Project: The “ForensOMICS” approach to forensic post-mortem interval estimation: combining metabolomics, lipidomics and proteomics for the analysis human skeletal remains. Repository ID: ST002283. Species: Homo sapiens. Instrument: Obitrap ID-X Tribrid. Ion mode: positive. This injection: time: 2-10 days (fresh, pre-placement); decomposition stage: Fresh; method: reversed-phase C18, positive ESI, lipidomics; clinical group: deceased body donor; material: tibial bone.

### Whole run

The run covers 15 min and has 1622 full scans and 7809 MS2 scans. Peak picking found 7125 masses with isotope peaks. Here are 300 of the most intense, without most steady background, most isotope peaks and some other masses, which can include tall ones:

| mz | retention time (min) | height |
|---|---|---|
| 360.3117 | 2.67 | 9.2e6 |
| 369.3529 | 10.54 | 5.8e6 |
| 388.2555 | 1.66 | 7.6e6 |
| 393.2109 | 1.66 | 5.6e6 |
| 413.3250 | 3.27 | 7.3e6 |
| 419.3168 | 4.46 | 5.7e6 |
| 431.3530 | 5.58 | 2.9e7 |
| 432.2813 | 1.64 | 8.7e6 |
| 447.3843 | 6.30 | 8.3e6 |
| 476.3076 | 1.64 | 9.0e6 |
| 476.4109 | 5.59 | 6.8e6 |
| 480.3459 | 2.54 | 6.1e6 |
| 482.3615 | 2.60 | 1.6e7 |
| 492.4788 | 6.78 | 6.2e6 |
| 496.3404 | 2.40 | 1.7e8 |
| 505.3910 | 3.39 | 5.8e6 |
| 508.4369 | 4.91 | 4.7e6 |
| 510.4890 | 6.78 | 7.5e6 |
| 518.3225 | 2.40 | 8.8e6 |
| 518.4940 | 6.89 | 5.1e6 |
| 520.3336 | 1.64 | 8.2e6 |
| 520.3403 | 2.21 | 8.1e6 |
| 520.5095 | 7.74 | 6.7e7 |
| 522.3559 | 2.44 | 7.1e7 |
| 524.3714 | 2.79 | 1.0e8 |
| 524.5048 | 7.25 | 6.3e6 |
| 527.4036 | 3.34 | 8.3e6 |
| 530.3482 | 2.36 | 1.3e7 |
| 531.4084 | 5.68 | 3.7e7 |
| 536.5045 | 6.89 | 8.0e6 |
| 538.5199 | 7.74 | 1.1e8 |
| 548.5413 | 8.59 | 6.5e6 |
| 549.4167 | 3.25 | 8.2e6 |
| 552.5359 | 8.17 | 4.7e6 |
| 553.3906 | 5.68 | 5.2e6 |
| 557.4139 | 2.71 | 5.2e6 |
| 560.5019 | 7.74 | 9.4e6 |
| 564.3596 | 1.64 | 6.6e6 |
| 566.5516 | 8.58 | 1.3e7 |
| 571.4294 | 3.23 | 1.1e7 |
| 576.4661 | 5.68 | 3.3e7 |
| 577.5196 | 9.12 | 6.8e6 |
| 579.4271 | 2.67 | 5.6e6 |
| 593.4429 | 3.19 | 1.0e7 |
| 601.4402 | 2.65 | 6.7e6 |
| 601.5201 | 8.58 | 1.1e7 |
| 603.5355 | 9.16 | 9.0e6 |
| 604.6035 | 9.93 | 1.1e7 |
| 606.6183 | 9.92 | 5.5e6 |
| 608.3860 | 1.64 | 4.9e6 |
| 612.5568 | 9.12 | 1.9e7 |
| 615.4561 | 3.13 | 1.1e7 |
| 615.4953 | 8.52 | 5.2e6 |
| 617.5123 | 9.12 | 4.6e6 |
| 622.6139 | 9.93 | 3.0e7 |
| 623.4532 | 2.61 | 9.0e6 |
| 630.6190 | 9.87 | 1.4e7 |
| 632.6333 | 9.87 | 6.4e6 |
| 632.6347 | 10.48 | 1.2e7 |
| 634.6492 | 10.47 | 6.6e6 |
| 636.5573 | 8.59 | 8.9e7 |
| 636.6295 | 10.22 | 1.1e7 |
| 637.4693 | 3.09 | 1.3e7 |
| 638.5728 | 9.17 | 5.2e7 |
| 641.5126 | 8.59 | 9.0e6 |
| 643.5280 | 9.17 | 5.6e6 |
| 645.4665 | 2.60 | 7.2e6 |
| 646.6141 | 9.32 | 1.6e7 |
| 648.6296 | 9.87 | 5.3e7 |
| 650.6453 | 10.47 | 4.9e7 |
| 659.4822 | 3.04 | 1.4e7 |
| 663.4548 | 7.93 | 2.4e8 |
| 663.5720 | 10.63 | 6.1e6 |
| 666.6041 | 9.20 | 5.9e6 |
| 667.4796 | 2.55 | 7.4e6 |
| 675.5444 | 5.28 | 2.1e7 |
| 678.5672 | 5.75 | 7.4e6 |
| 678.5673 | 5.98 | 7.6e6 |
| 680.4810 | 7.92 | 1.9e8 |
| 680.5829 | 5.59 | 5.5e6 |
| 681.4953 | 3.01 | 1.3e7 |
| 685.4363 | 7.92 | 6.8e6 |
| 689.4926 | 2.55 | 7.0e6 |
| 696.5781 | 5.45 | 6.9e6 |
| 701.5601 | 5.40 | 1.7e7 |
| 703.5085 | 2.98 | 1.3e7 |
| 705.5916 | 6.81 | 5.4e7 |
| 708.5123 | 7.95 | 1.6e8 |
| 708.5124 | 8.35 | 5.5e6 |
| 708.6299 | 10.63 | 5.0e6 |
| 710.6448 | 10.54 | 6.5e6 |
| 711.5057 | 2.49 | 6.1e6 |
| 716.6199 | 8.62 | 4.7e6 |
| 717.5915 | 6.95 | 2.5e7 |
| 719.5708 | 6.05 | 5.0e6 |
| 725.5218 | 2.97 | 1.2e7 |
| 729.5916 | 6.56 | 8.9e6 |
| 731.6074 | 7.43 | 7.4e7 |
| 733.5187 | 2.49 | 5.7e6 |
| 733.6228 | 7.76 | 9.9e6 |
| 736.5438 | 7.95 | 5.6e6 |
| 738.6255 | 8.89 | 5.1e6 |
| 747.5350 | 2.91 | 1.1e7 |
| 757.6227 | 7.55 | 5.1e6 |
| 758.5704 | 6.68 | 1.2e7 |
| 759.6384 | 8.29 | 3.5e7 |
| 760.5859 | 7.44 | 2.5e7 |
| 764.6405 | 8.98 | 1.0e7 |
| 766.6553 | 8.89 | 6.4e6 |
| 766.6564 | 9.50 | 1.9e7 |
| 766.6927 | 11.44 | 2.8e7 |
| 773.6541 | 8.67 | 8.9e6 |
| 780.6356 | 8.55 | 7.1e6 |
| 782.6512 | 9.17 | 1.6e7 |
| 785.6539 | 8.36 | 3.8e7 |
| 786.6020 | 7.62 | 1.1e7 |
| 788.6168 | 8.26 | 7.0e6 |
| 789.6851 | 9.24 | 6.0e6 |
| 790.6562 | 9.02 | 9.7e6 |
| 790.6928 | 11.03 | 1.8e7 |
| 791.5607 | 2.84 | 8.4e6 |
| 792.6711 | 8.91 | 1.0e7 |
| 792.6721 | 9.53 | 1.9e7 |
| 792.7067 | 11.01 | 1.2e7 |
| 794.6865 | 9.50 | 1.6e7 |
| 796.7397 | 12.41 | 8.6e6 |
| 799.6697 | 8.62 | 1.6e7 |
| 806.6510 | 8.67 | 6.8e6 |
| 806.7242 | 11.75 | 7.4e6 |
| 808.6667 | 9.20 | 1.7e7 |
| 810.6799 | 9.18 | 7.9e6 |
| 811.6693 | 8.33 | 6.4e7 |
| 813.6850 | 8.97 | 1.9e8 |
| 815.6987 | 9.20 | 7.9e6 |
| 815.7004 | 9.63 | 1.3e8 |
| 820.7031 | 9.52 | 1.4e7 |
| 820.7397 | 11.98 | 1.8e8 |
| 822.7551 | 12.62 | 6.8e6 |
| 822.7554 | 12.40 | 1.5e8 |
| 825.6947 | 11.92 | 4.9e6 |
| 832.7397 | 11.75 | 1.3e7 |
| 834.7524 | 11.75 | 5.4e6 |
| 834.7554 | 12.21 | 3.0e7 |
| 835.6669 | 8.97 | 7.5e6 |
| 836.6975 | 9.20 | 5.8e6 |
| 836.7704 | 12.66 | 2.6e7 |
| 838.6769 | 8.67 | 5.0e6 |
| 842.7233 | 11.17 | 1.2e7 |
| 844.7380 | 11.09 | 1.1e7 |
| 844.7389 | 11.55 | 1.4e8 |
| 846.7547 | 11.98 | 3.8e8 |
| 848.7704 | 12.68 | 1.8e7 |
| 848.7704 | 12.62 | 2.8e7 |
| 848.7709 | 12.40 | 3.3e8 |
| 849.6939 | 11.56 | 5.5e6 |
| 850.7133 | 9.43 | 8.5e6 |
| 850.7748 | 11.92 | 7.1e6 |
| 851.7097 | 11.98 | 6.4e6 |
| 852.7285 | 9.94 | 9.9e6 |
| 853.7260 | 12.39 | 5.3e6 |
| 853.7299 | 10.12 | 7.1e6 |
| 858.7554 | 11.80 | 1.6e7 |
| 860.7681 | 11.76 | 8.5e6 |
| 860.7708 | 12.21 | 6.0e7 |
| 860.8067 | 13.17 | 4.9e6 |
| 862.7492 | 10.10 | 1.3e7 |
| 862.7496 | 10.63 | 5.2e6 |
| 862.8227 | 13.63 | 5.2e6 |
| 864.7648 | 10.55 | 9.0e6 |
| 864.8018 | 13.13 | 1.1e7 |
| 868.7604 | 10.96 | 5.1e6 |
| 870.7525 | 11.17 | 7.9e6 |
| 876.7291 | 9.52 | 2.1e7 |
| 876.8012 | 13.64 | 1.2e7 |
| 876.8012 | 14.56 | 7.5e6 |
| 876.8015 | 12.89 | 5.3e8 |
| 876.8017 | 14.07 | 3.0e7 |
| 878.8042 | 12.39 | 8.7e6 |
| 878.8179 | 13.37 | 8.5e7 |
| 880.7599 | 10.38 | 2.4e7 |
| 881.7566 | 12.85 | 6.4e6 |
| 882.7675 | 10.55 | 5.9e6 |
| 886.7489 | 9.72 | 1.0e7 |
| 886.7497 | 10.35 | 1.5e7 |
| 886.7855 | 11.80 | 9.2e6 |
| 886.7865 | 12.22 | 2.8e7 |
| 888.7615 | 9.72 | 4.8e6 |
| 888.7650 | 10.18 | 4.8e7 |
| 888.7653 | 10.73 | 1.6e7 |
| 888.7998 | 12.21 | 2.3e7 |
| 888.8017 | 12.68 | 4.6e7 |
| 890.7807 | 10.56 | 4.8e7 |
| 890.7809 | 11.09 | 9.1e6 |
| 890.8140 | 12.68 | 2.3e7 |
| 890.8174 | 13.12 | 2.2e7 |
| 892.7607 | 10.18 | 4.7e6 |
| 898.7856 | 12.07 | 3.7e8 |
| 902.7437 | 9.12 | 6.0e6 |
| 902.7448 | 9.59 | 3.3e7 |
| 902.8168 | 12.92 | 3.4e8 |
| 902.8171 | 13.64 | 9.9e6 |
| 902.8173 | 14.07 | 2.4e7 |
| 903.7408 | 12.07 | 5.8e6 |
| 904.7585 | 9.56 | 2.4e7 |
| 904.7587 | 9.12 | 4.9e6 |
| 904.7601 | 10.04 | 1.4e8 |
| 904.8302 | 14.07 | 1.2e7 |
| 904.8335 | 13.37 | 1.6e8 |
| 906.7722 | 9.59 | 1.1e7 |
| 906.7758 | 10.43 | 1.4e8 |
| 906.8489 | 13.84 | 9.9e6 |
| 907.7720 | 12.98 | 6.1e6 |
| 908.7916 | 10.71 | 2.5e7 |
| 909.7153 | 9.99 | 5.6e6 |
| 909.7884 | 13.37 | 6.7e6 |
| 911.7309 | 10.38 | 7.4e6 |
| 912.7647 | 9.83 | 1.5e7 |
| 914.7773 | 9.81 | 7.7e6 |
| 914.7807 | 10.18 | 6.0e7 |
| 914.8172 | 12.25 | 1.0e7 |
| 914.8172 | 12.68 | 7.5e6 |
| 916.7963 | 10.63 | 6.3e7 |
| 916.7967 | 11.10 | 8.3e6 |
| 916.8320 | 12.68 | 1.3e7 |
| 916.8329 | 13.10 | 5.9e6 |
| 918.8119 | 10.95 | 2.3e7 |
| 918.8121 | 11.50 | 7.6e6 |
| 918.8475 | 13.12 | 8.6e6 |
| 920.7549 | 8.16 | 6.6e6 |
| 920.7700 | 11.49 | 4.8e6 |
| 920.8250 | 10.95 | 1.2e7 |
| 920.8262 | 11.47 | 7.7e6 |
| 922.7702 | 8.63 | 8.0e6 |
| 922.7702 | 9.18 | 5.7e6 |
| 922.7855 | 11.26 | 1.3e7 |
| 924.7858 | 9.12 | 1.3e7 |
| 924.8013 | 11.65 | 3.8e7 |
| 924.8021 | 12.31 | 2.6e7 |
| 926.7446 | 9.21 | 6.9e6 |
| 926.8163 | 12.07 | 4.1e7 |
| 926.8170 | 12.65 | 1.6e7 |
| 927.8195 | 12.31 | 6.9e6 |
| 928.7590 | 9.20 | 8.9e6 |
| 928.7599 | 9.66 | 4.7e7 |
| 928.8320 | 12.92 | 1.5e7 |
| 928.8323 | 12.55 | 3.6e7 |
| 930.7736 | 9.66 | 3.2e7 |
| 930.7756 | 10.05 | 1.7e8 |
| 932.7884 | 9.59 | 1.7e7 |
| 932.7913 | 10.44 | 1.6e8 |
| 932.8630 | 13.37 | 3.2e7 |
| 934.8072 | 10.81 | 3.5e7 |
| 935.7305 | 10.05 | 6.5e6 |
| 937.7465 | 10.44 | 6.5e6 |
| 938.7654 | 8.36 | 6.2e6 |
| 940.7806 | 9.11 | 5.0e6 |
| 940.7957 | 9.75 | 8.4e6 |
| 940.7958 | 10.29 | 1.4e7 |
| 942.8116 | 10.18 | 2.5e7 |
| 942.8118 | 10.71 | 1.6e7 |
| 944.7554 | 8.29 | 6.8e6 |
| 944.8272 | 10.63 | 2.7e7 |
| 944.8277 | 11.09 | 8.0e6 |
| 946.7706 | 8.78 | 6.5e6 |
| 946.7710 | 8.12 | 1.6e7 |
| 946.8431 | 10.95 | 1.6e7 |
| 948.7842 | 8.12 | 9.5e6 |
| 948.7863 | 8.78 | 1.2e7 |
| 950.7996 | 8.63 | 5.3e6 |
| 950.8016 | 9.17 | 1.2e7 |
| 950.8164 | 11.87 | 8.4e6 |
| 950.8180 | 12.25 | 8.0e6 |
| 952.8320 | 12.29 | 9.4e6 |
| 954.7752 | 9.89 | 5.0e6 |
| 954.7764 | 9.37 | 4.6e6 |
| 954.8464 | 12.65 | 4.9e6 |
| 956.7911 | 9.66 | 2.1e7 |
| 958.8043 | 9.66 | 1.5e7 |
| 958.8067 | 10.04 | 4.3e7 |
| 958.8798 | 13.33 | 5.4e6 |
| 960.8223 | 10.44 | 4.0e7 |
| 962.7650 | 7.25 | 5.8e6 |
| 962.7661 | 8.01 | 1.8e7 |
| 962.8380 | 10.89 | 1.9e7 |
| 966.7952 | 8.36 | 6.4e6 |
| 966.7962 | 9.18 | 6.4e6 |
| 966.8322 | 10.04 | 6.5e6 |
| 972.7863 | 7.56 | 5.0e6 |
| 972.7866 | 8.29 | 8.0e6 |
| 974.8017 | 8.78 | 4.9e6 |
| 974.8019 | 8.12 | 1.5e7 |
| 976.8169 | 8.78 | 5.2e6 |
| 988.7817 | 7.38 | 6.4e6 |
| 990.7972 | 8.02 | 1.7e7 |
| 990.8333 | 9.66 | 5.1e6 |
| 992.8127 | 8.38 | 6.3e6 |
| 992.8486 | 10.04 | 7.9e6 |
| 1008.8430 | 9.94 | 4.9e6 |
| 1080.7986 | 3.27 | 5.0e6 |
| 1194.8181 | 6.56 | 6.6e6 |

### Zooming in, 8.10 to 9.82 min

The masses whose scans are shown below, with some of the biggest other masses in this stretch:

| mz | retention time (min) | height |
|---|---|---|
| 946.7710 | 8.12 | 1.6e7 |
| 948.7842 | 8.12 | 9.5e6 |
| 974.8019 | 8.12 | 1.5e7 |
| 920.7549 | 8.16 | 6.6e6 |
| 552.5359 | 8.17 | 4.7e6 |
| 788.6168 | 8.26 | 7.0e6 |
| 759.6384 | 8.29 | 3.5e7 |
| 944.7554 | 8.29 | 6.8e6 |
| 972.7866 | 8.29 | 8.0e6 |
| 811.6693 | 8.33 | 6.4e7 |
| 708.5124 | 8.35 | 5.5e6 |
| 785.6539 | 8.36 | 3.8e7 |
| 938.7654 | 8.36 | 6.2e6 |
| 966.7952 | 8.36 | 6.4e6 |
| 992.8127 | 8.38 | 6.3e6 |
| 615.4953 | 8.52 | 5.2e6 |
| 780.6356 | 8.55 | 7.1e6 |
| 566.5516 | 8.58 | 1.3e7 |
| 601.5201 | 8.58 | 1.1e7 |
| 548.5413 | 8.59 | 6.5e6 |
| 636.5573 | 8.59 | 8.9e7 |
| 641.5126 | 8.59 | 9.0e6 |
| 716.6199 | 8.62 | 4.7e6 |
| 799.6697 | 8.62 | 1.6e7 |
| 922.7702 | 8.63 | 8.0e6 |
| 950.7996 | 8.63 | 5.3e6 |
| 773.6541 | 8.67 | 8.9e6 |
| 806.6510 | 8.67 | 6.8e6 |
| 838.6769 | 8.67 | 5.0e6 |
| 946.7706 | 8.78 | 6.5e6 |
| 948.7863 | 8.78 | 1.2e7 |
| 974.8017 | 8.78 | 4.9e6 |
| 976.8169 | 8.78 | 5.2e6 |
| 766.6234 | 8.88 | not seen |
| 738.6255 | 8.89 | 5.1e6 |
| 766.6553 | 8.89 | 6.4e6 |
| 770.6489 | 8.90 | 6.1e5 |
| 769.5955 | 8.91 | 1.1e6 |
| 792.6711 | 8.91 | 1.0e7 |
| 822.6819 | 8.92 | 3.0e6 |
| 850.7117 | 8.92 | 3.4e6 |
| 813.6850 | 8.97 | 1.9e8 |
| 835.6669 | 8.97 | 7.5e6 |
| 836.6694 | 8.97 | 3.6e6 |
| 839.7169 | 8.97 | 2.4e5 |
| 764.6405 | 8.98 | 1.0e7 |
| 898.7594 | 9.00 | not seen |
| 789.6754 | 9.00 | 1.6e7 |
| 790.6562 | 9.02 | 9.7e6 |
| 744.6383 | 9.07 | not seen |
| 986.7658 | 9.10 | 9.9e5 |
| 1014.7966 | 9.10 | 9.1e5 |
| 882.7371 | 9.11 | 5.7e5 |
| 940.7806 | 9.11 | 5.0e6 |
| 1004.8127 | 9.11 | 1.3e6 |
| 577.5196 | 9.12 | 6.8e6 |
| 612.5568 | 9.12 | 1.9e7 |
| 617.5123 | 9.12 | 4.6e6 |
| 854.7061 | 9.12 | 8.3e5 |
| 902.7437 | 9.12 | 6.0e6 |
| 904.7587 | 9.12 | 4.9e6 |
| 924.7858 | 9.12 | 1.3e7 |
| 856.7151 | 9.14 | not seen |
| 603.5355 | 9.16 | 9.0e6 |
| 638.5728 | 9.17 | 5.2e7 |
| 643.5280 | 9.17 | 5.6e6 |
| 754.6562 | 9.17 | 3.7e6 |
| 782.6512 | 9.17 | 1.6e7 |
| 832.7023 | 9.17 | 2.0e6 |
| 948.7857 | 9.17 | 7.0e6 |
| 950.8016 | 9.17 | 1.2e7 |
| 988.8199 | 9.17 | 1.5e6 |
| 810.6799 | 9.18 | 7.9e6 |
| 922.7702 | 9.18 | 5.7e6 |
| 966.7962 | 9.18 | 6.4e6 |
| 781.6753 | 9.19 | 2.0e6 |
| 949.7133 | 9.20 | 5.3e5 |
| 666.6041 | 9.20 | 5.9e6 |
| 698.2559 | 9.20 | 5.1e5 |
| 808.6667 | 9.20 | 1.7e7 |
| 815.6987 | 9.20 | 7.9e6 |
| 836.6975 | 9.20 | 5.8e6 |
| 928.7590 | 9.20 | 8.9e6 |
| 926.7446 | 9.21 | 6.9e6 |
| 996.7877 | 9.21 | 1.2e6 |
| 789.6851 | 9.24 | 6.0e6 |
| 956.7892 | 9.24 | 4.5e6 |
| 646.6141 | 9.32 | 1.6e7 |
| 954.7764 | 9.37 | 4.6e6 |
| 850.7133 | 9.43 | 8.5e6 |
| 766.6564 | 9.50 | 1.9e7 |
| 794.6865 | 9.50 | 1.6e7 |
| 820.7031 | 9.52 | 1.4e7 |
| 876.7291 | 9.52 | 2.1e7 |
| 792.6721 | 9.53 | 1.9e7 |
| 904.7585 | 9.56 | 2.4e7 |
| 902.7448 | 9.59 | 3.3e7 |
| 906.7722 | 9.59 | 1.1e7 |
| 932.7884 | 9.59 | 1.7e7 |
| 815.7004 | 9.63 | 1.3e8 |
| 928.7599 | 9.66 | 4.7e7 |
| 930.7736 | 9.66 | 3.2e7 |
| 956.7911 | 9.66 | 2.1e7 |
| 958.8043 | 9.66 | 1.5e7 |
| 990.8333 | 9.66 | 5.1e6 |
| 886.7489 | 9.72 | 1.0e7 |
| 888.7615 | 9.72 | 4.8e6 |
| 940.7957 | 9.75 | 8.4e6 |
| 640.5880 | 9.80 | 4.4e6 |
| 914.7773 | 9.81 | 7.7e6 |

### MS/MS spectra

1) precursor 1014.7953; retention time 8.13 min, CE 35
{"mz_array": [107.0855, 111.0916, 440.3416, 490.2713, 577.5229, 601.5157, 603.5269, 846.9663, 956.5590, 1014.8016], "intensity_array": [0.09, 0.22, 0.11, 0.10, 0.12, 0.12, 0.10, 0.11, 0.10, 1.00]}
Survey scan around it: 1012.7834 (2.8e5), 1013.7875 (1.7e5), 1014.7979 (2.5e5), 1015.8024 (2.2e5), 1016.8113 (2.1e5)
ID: Low-mass fragments fit 111.0916 C6H11N2+, 107.0855 C8H11+.

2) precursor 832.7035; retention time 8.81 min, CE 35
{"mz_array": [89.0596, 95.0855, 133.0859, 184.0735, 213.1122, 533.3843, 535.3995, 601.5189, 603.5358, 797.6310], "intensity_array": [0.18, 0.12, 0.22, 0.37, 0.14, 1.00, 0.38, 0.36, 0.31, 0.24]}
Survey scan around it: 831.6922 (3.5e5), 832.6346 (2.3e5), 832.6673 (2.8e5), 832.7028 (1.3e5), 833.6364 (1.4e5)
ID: Low-mass fragments fit 133.0859 C6H13O3+, 95.0855 C7H11+, 89.0596 C4H9O2+. The spectrum may be mixed.

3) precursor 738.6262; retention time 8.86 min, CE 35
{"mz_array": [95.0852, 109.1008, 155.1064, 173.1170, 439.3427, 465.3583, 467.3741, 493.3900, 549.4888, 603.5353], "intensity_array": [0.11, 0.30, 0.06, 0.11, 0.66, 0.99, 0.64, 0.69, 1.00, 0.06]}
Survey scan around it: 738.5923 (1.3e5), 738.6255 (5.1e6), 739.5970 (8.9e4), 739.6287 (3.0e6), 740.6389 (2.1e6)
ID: [M+NH4]+ of C44H80O7; a weak lead is CCCCCC=CCC=CCCCCCCCC(=O)OCC(CO)COC(=O)CCCC(=O)OC(CCCCCCCC)CCCCCCCC or something close to it.
Fragment ions: 95.0852 C7H11+; 109.1008 C8H13+; 155.1064 C9H15O2+; 173.1170 C9H17O3+; 439.3427 C26H47O5+; 465.3583 C28H49O5+; 467.3741 C28H51O5+; 493.3900 C30H53O5+; 549.4888 C35H65O4+; 603.5353 C39H71O4+

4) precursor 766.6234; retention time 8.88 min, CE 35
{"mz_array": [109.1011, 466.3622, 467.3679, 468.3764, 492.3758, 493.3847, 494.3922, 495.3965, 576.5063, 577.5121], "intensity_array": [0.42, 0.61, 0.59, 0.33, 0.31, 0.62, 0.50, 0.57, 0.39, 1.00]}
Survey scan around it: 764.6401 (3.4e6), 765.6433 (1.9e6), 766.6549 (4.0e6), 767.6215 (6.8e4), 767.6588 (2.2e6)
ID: Low-mass fragments fit 109.1011 C8H13+.

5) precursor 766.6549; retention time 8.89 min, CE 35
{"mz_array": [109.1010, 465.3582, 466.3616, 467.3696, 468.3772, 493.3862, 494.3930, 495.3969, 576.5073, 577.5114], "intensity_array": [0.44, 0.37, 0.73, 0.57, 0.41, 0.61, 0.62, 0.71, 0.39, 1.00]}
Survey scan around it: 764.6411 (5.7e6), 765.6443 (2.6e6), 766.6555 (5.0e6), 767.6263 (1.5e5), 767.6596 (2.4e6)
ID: Tentative composition C46H88NO7+.

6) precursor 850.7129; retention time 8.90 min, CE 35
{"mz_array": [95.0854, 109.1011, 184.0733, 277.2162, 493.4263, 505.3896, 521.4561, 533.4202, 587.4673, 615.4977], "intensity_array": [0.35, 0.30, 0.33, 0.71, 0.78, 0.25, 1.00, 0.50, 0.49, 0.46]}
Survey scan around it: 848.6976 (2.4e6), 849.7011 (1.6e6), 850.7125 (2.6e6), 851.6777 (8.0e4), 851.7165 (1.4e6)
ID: Low-mass fragments fit 109.1011 C8H13+, 95.0854 C7H11+.

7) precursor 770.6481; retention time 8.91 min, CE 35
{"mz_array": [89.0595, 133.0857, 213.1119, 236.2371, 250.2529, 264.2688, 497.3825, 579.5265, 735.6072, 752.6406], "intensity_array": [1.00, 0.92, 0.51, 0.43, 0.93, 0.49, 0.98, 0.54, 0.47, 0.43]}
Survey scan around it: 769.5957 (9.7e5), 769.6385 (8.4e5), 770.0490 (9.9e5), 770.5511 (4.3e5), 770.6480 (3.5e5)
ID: Tentative composition C45H88NO8+. This scan alone may not settle the call. The spectrum may be mixed.
Fragment ions: 213.1119 C11H17O4+; 236.2371 C16H30N+; 250.2529 C17H32N+; 264.2688 C18H34N+; 497.3825 C29H53O6+; 752.6406 C45H86NO7+ (loss of H2O)

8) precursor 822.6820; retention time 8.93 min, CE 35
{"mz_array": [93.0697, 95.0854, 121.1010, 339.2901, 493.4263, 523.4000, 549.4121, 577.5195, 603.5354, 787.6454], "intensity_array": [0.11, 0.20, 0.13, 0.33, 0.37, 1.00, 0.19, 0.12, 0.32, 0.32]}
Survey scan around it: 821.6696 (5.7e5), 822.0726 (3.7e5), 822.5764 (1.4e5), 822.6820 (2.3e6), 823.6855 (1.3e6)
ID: Tentative composition C49H92NO8+.
Fragment ions: 93.0697 C7H9+; 95.0854 C7H11+; 121.1010 C9H13+; 339.2901 C21H39O3+; 493.4263 C31H57O4+; 523.4000 C31H55O6+; 577.5195 C37H69O4+; 603.5354 C39H71O4+; 787.6454 C49H87O7+ (loss of H2O + NH3)

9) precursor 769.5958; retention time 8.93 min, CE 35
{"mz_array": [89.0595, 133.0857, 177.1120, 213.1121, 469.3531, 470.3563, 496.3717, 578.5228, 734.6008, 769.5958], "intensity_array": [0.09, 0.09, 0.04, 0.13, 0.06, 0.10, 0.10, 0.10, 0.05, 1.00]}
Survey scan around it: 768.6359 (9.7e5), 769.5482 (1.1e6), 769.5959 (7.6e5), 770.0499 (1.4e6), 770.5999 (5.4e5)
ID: Tentative composition C46H82NaO7+. The spectrum may be mixed.
Fragment ions: 213.1121 C11H17O4+; 469.3531 C27H49O6+; 769.5958 precursor

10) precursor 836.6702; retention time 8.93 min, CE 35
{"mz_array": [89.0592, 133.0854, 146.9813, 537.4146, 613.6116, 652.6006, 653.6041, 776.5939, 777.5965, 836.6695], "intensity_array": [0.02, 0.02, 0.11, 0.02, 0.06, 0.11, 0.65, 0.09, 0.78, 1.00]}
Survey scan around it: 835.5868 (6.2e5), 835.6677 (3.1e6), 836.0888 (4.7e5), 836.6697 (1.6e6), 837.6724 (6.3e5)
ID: Ion formula C47H93N2NaO6P+; adduct and structure open. Class: Sphingolipids. The selected precursor is its M+1 isotope peak.

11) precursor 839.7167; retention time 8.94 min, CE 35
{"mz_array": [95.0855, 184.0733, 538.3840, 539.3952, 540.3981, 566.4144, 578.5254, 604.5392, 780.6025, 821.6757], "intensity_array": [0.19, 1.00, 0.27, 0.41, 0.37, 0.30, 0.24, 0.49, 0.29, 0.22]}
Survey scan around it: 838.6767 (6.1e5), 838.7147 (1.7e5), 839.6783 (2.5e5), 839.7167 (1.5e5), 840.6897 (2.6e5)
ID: Low-mass fragments fit 95.0855 C7H11+. The spectrum may be mixed.

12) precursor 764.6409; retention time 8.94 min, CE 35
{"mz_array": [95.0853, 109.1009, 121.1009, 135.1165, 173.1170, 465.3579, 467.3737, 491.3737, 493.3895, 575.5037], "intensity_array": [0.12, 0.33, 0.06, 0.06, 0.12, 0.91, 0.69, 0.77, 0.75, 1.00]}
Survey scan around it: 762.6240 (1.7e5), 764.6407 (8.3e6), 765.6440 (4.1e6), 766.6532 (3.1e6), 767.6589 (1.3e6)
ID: Likely formula C46H82O7 ([M+NH4]+, ion C46H86NO7+). Class: Glycerolipids.
Fragment ions: 95.0853 C7H11+; 109.1009 C8H13+; 121.1009 C9H13+; 135.1165 C10H15+; 173.1170 C9H17O3+; 465.3579 C28H49O5+; 467.3737 C28H51O5+; 491.3737 C30H51O5+; 493.3895 C30H53O5+; 575.5037 C37H67O4+

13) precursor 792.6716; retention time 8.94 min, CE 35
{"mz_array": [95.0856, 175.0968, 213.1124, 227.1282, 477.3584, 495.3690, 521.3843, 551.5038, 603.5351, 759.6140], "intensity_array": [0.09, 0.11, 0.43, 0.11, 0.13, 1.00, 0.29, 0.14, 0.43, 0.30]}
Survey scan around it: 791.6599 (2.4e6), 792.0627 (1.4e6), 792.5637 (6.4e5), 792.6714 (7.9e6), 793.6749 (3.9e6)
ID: Tentative composition C48H90NO7+.
Fragment ions: 95.0856 C7H11+; 175.0968 C8H15O4+; 213.1124 C11H17O4+; 227.1282 C12H19O4+; 477.3584 C29H49O5+; 495.3690 C29H51O6+; 521.3843 C31H53O6+; 551.5038 C35H67O4+; 603.5351 C39H71O4+

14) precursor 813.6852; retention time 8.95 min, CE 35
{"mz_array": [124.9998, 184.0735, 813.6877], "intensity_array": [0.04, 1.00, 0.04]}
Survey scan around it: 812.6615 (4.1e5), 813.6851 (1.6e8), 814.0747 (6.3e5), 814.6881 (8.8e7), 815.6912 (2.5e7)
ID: Likely the lipid SM 42:2;O2 (C47H93N2O6P, [M+H]+).
Fragment ions: 124.9998 C2H6O4P+; 184.0735 C5H15NO4P+; 813.6877 precursor

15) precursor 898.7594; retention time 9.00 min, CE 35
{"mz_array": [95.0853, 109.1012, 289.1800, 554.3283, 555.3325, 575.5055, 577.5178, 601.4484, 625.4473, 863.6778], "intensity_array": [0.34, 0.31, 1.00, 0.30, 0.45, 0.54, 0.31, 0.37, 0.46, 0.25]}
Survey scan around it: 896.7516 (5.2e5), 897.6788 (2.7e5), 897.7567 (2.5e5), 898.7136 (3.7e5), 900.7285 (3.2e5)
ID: Low-mass fragments fit 109.1012 C8H13+, 95.0853 C7H11+.

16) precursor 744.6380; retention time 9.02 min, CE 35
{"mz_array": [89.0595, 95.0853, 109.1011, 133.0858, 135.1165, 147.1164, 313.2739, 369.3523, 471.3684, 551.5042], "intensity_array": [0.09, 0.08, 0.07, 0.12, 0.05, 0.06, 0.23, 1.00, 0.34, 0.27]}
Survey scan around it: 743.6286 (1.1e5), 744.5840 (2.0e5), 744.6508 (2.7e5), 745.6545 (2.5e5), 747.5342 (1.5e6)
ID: [M+NH4]+ of C43H82O8; a weak lead is CCCCCCCCCCCCCCCC(=O)OC(CO)COCC(COC(=O)CCCC)OC(=O)CCCCCCCCCCCCCCC or something close to it. Class: Glycerolipids. This scan alone may not settle the call.
Fragment ions: 95.0853 C7H11+; 109.1011 C8H13+; 135.1165 C10H15+; 147.1164 C11H15+; 313.2739 C19H37O3+; 369.3523 C27H45+; 471.3684 C27H51O6+; 551.5042 C35H67O4+

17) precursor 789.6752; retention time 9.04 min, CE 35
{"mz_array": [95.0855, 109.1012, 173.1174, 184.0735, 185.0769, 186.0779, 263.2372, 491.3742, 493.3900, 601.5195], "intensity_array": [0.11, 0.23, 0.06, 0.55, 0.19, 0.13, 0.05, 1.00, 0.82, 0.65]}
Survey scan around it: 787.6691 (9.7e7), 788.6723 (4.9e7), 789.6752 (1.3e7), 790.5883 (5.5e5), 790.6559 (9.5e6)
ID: Low-mass fragments fit 173.1174 C9H17O3+, 109.1012 C8H13+, 95.0855 C7H11+.

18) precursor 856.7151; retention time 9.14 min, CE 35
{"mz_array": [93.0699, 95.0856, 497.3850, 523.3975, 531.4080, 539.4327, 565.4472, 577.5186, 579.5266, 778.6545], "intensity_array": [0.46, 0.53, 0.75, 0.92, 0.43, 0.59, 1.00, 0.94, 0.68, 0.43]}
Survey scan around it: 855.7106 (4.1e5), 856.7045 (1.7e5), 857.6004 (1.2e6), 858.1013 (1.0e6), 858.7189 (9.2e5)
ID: Low-mass fragments fit 95.0856 C7H11+, 93.0699 C7H9+.

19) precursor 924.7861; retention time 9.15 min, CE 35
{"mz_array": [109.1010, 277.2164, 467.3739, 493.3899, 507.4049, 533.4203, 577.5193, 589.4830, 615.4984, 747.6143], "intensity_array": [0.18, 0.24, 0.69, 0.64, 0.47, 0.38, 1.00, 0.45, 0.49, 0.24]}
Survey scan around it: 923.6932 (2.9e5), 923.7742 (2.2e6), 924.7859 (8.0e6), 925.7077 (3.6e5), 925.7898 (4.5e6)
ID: Tentative composition C55H106NO9+.
Fragment ions: 109.1010 C8H13+; 277.2164 C18H29O2+; 467.3739 C28H51O5+; 493.3899 C30H53O5+; 507.4049 C31H55O5+; 577.5193 C37H69O4+

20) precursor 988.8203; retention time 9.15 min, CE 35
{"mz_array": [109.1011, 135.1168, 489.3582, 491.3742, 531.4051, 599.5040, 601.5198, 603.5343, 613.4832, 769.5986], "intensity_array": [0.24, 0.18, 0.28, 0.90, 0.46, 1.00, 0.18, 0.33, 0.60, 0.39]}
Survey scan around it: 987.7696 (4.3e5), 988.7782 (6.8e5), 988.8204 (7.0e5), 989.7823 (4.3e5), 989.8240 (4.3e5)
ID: Low-mass fragments fit 135.1168 C10H15+, 109.1011 C8H13+.

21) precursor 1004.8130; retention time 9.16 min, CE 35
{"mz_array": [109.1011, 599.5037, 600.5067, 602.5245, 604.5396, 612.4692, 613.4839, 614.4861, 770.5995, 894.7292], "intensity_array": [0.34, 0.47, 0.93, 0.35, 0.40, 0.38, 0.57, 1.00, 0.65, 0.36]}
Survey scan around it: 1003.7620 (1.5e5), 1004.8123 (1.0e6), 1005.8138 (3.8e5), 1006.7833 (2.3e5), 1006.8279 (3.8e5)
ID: Low-mass fragments fit 109.1011 C8H13+.

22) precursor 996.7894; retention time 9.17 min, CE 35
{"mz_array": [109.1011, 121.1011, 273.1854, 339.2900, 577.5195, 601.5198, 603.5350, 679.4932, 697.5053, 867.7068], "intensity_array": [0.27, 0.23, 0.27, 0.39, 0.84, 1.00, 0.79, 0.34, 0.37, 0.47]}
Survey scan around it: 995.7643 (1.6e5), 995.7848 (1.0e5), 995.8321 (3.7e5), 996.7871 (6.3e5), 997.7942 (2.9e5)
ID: Low-mass fragments fit 121.1011 C9H13+, 109.1011 C8H13+.

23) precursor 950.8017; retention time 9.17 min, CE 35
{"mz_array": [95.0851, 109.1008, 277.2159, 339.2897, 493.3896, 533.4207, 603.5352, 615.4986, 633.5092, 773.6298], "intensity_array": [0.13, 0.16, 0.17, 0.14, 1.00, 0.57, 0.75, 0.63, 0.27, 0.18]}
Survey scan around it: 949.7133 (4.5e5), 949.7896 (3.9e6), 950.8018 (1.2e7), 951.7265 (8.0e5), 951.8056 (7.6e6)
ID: Tentative composition C57H108NO9+.
Fragment ions: 95.0851 C7H11+; 109.1008 C8H13+; 277.2159 C18H29O2+; 339.2897 C21H39O3+; 493.3896 C30H53O5+; 533.4207 C33H57O5+; 603.5352 C39H71O4+; 633.5092 C39H69O6+

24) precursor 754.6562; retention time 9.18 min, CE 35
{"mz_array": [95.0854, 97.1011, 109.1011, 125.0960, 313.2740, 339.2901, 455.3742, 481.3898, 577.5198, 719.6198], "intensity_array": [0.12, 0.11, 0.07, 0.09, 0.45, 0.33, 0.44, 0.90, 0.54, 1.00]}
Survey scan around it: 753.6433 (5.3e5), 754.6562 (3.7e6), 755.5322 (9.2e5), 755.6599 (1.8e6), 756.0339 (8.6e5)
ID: Tentative composition C45H88NO7+.
Fragment ions: 95.0854 C7H11+; 97.1011 C7H13+; 109.1011 C8H13+; 125.0960 C8H13O+; 313.2740 C19H37O3+; 339.2901 C21H39O3+; 455.3742 C27H51O5+; 481.3898 C29H53O5+; 577.5198 C37H69O4+; 719.6198 C45H83O6+ (loss of H2O + NH3)

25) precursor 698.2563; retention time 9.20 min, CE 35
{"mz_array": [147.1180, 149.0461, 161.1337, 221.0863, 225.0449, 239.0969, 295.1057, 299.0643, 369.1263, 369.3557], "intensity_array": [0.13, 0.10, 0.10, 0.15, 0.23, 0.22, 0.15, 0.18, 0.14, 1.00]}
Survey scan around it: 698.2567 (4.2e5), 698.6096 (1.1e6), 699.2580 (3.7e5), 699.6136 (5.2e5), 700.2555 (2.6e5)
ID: Unassigned. The spectrum may be mixed.

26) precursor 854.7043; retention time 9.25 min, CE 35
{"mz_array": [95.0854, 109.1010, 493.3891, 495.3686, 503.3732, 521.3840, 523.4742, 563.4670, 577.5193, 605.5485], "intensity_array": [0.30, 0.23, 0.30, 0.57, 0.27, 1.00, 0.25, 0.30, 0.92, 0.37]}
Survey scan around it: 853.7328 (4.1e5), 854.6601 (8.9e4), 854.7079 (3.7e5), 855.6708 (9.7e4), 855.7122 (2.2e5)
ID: Low-mass fragments fit 109.1010 C8H13+, 95.0854 C7H11+.

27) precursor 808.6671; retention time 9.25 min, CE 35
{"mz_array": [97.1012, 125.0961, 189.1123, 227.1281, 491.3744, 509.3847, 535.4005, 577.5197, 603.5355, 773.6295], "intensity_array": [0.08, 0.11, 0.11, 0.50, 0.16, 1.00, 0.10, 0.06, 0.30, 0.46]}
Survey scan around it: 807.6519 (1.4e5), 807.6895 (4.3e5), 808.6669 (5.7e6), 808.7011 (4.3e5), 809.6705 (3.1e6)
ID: Tentative composition C48H90NO8+.
Fragment ions: 97.1012 C7H13+; 125.0961 C8H13O+; 189.1123 C9H17O4+; 227.1281 C12H19O4+; 491.3744 C30H51O5+; 509.3847 C30H53O6+; 535.4005 C32H55O6+; 577.5197 C37H69O4+; 603.5355 C39H71O4+; 773.6295 C48H85O7+ (loss of H2O + NH3)

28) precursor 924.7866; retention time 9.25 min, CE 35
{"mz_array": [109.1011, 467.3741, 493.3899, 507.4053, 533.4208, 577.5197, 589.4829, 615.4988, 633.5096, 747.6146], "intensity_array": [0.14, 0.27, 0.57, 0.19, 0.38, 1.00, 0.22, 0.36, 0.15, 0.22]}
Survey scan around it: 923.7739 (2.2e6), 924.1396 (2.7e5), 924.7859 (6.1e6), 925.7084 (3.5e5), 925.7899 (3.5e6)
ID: Tentative composition C55H106NO9+.
Fragment ions: 109.1011 C8H13+; 467.3741 C28H51O5+; 493.3899 C30H53O5+; 507.4053 C31H55O5+; 577.5197 C37H69O4+

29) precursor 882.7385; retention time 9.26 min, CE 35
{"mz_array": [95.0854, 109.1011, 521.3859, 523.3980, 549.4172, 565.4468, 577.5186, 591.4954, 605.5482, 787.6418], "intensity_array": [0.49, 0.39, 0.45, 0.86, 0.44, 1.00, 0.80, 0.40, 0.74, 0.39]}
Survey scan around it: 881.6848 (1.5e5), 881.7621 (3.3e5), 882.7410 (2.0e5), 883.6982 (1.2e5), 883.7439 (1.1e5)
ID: Low-mass fragments fit 109.1011 C8H13+, 95.0854 C7H11+.

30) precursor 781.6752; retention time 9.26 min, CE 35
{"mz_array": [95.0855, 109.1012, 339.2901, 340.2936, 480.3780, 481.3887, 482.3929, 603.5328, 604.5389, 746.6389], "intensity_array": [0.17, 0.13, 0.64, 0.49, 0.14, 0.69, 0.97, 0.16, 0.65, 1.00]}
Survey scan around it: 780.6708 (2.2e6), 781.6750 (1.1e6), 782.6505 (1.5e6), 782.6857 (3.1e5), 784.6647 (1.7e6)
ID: Likely formula C47H86O7 ([M+NH4]+, ion C47H90NO7+). Class: Glycerolipids. The selected precursor is its M+1 isotope peak.

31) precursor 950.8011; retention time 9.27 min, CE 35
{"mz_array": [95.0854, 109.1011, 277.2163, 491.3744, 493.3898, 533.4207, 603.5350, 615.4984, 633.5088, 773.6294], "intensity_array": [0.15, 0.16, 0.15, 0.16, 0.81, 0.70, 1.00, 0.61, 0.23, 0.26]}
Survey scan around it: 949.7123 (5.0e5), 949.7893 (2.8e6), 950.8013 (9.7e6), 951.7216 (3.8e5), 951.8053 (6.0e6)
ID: Tentative composition C57H108NO9+.
Fragment ions: 95.0854 C7H11+; 109.1011 C8H13+; 277.2163 C18H29O2+; 491.3744 C30H51O5+; 493.3898 C30H53O5+; 533.4207 C33H57O5+; 603.5350 C39H71O4+; 633.5088 C39H69O6+

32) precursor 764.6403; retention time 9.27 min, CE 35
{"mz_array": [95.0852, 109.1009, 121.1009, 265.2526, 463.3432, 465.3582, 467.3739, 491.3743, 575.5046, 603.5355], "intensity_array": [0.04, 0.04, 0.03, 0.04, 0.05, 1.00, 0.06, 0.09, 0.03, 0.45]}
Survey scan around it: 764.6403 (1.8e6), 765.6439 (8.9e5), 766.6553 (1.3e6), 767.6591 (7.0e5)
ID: Tentative composition C46H86NO7+.
Fragment ions: 95.0852 C7H11+; 265.2526 C18H33O+; 463.3432 C28H47O5+; 465.3582 C28H49O5+; 467.3739 C28H51O5+; 491.3743 C30H51O5+; 603.5355 C39H71O4+

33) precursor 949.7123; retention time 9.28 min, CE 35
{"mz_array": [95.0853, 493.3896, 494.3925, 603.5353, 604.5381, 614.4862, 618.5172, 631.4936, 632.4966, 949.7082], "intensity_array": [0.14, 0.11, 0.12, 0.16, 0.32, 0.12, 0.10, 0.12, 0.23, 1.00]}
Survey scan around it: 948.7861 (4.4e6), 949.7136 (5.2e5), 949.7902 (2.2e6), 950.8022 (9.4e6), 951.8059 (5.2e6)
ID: Low-mass fragments fit 95.0853 C7H11+. The spectrum may be mixed.

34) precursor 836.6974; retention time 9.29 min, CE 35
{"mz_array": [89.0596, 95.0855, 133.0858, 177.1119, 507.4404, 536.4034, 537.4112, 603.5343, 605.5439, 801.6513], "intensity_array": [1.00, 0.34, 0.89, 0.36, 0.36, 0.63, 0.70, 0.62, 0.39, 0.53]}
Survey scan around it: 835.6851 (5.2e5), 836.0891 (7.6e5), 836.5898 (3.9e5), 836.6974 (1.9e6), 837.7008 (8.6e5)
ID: Tentative composition C50H94NO8+.
Fragment ions: 95.0855 C7H11+; 507.4404 C32H59O4+; 603.5343 C39H71O4+

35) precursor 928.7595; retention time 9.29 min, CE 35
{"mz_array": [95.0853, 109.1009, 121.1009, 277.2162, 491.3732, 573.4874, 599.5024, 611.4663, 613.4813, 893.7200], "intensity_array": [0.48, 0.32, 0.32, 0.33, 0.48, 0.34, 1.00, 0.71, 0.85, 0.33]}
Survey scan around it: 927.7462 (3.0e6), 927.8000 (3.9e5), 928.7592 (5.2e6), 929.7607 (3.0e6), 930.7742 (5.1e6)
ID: Likely formula C57H98O8 ([M+NH4]+, ion C57H102NO8+). This scan alone may not settle the call.
Fragment ions: 95.0853 C7H11+; 109.1009 C8H13+; 121.1009 C9H13+; 277.2162 C18H29O2+; 491.3732 C30H51O5+; 573.4874 C37H65O4+; 599.5024 C39H67O4+; 611.4663 C39H63O5+; 613.4813 C39H65O5+; 893.7200 C57H97O7+ (loss of H2O + NH3)

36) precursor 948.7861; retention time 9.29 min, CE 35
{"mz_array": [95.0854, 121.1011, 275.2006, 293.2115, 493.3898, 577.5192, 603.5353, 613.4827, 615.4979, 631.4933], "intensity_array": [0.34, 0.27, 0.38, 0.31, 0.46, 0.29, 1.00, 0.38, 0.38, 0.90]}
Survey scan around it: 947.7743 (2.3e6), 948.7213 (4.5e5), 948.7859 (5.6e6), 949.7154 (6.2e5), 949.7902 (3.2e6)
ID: Tentative composition C57H106NO9+.
Fragment ions: 95.0854 C7H11+; 121.1011 C9H13+; 275.2006 C18H27O2+; 293.2115 C18H29O3+; 493.3898 C30H53O5+; 577.5192 C37H69O4+; 603.5353 C39H71O4+; 615.4979 C39H67O5+; 631.4933 C39H67O6+

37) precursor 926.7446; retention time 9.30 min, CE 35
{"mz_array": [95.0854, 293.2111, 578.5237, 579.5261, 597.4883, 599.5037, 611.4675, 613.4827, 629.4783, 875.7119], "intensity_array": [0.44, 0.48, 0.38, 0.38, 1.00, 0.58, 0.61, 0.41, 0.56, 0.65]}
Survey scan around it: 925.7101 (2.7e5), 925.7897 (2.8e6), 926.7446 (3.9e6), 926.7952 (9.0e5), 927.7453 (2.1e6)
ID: Tentative composition C57H100NO8+.
Fragment ions: 95.0854 C7H11+; 293.2111 C18H29O3+; 597.4883 C39H65O4+; 599.5037 C39H67O4+; 611.4675 C39H63O5+; 613.4827 C39H65O5+; 629.4783 C39H65O6+

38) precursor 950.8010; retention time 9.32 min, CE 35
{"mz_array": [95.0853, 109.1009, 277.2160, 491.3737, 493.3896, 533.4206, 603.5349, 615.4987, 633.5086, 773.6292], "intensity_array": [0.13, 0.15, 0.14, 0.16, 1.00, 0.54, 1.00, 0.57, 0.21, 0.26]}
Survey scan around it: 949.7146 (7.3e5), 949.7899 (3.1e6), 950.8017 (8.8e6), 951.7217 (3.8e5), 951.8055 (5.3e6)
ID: Tentative composition C57H108NO9+.
Fragment ions: 95.0853 C7H11+; 109.1009 C8H13+; 277.2160 C18H29O2+; 491.3737 C30H51O5+; 493.3896 C30H53O5+; 533.4206 C33H57O5+; 603.5349 C39H71O4+; 633.5086 C39H69O6+

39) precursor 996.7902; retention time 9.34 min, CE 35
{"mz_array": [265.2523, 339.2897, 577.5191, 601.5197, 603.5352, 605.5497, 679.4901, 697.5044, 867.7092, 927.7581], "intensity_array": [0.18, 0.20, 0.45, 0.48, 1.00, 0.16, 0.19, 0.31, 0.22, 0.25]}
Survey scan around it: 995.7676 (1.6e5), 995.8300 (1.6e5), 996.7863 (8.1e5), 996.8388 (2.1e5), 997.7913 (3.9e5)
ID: No confident match or formula.

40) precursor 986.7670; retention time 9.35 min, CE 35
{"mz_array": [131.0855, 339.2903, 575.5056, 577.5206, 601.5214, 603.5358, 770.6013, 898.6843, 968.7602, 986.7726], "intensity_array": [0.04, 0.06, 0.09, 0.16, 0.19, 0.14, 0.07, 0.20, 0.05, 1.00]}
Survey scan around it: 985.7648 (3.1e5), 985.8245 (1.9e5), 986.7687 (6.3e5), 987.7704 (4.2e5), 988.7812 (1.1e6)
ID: Low-mass fragments fit 131.0855 C10H11+.

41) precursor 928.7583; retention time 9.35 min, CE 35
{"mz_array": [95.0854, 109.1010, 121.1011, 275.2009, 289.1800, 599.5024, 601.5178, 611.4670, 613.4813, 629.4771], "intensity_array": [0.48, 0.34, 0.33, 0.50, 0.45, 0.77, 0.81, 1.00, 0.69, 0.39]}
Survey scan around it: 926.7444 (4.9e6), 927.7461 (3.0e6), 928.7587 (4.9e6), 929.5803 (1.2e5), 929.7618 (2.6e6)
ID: Tentative composition C57H102NO8+. This scan alone may not settle the call.
Fragment ions: 95.0854 C7H11+; 109.1010 C8H13+; 121.1011 C9H13+; 275.2009 C18H27O2+; 289.1800 C18H25O3+; 599.5024 C39H67O4+; 601.5178 C39H69O4+; 611.4670 C39H63O5+; 613.4813 C39H65O5+; 629.4771 C39H65O6+

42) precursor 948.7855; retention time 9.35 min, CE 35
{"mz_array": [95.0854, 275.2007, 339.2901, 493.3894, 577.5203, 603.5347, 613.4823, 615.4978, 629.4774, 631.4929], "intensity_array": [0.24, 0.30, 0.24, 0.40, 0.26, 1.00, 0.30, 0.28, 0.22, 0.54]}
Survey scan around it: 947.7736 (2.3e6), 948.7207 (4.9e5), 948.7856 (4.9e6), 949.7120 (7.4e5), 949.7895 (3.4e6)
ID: Tentative composition C57H106NO9+.
Fragment ions: 95.0854 C7H11+; 275.2007 C18H27O2+; 339.2901 C21H39O3+; 493.3894 C30H53O5+; 577.5203 C37H69O4+; 603.5347 C39H71O4+; 615.4978 C39H67O5+; 631.4929 C39H67O6+

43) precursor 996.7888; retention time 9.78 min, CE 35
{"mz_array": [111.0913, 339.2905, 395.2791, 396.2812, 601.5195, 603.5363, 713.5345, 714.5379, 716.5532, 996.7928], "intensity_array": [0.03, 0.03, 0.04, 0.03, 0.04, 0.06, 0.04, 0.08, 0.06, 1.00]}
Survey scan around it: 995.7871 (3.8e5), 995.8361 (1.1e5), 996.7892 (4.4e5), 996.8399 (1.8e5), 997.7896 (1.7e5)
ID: Low-mass fragments fit 111.0913 C6H11N2+.

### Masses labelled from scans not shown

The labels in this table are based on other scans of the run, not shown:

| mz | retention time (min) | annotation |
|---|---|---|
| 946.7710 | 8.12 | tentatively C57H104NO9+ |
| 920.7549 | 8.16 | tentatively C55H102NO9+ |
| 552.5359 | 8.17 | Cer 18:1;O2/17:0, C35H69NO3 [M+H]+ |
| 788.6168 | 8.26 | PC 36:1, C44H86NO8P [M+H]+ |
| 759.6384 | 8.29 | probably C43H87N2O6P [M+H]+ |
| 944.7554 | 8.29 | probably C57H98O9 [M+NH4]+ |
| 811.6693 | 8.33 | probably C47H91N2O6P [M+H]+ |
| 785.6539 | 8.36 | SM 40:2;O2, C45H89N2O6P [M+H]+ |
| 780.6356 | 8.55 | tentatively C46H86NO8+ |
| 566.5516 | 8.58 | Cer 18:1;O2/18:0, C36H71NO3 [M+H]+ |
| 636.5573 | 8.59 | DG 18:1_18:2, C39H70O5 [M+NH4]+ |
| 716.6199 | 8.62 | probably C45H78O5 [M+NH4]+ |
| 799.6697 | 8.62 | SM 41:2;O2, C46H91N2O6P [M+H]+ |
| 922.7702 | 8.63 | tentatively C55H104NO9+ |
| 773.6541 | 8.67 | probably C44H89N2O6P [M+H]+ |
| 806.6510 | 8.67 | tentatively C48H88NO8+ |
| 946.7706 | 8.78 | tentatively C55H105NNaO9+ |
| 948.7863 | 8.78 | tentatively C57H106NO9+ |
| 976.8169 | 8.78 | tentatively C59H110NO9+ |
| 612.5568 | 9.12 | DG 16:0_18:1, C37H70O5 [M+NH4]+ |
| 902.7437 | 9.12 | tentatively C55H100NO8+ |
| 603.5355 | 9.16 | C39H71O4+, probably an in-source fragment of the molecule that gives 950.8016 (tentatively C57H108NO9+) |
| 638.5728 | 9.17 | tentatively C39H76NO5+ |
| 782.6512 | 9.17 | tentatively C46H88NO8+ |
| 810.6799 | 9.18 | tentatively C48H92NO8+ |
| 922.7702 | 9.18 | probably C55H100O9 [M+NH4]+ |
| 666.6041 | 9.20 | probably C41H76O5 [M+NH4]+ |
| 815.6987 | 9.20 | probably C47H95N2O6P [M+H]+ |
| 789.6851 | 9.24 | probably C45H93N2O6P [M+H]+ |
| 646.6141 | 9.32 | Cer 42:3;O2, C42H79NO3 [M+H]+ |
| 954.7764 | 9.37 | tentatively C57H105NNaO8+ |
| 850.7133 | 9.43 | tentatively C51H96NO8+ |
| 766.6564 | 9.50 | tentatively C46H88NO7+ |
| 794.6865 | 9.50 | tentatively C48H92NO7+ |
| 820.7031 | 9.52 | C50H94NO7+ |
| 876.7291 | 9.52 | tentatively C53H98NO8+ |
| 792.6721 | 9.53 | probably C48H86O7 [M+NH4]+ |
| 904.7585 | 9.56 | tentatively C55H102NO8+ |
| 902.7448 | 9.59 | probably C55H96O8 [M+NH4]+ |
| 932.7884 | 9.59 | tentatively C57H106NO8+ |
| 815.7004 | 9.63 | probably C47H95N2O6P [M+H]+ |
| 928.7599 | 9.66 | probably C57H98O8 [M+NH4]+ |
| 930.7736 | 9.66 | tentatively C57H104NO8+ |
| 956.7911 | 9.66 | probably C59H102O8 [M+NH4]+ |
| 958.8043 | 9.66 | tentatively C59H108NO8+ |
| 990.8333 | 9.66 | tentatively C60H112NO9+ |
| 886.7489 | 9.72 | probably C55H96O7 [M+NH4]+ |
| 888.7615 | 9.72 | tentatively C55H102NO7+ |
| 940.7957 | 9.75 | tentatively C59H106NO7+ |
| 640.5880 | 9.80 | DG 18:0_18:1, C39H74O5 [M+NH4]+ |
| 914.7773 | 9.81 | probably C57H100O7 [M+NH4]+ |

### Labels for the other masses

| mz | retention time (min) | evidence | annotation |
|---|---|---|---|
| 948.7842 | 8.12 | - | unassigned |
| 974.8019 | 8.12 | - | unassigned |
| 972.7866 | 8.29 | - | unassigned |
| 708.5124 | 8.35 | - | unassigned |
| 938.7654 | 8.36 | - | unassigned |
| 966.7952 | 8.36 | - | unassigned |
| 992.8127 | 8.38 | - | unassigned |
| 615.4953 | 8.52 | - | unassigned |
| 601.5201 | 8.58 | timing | probably [M+H-H2O]+ of the molecule that gives 636.5573 (DG 18:1_18:2) |
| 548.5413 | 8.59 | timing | probably [M+H-H2O]+ of the molecule that gives 566.5516 (Cer 18:1;O2/18:0) |
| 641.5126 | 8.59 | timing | probably [M+Na]+ of the molecule that gives 636.5573 (DG 18:1_18:2) |
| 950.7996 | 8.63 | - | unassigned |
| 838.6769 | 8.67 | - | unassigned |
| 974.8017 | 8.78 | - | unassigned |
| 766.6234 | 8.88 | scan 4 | unassigned |
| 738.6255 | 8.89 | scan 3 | tentatively CCCCCC=CCC=CCCCCCCCC(=O)OCC(CO)COC(=O)CCCC(=O)OC(CCCCCCCC)CCCCCCCC or an isomer, C44H80O7 [M+NH4]+ |
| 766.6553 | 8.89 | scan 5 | tentatively C46H88NO7+ |
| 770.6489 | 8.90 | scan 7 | tentatively C45H88NO8+ (the spectrum may be mixed) |
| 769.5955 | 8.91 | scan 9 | tentatively C46H82NaO7+ (the spectrum may be mixed) |
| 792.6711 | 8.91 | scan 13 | tentatively C48H90NO7+ |
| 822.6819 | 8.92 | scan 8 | tentatively C49H92NO8+ |
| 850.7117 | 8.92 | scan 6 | unassigned |
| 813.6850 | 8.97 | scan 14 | likely SM 42:2;O2, C47H93N2O6P [M+H]+ |
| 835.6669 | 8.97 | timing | probably [M+Na]+ of the molecule that gives 813.6850 (likely SM 42:2;O2) |
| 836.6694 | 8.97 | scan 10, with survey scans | probably an isotope peak of 835.6669 |
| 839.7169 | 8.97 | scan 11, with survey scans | probably an isotope peak of 838.7140 |
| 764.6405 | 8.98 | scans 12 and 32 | probably C46H82O7 [M+NH4]+ |
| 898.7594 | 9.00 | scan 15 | unassigned |
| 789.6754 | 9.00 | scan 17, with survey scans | probably an isotope peak of 787.6692 |
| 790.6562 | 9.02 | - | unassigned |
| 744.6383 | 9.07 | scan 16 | tentatively CCCCCCCCCCCCCCCC(=O)OC(CO)COCC(COC(=O)CCCC)OC(=O)CCCCCCCCCCCCCCC or an isomer, C43H82O8 [M+NH4]+ (not in the survey scan, so doubtful) |
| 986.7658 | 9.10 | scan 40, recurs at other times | unassigned (perhaps background, or a peak's tail) |
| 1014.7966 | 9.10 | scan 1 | unassigned |
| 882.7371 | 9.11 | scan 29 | unassigned |
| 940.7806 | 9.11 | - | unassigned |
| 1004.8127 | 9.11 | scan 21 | unassigned |
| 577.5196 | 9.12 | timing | probably [M+H-H2O]+ of the molecule that gives 612.5568 (DG 16:0_18:1) |
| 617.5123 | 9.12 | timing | probably [M+Na]+ of the molecule that gives 612.5568 (DG 16:0_18:1) |
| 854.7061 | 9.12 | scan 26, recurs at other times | unassigned (perhaps background, or a peak's tail) |
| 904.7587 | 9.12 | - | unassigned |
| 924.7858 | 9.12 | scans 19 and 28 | tentatively C55H106NO9+ |
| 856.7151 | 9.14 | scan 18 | unassigned |
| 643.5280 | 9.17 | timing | probably [M+Na]+ of the molecule that gives 638.5728 (tentatively C39H72O5) |
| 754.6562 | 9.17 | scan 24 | tentatively C45H88NO7+ |
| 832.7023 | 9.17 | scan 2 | unassigned |
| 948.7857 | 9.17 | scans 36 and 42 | tentatively C57H106NO9+ |
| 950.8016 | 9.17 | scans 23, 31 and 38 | tentatively C57H108NO9+ |
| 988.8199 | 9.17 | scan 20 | unassigned |
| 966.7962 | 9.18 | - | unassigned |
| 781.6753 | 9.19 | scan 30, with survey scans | probably an isotope peak of 780.6718 |
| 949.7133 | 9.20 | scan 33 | unassigned |
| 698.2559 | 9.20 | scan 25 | unassigned |
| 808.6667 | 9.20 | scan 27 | tentatively C48H90NO8+ |
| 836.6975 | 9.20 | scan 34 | tentatively C50H94NO8+ |
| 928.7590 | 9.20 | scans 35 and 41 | probably C57H98O8 [M+NH4]+ |
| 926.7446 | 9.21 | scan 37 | tentatively C57H100NO8+ |
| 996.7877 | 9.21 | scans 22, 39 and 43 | unassigned |
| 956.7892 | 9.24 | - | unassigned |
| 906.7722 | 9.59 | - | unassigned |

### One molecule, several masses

- At 8.58 min, 2 masses probably come from one molecule, Cer 18:1;O2/18:0 (C36H71NO3): 566.5516 [M+H]+ and 548.5413 [M+H-H2O]+.
- At 8.59 min, 3 masses probably come from one molecule, DG 18:1_18:2 (C39H70O5): 636.5573 [M+NH4]+, 641.5126 [M+Na]+ and 601.5201 [M+H-H2O]+.
- At 8.97 min, 2 masses probably come from one molecule, likely SM 42:2;O2 (C47H93N2O6P): 813.6850 [M+H]+ and 835.6669 [M+Na]+.
- At 9.12 min, 3 masses probably come from one molecule, DG 16:0_18:1 (C37H70O5): 612.5568 [M+NH4]+, 617.5123 [M+Na]+ and 577.5196 [M+H-H2O]+.
- At 9.17 min, 2 masses probably come from one molecule, C39H72O5: 638.5728 [M+NH4]+ and 643.5280 [M+Na]+.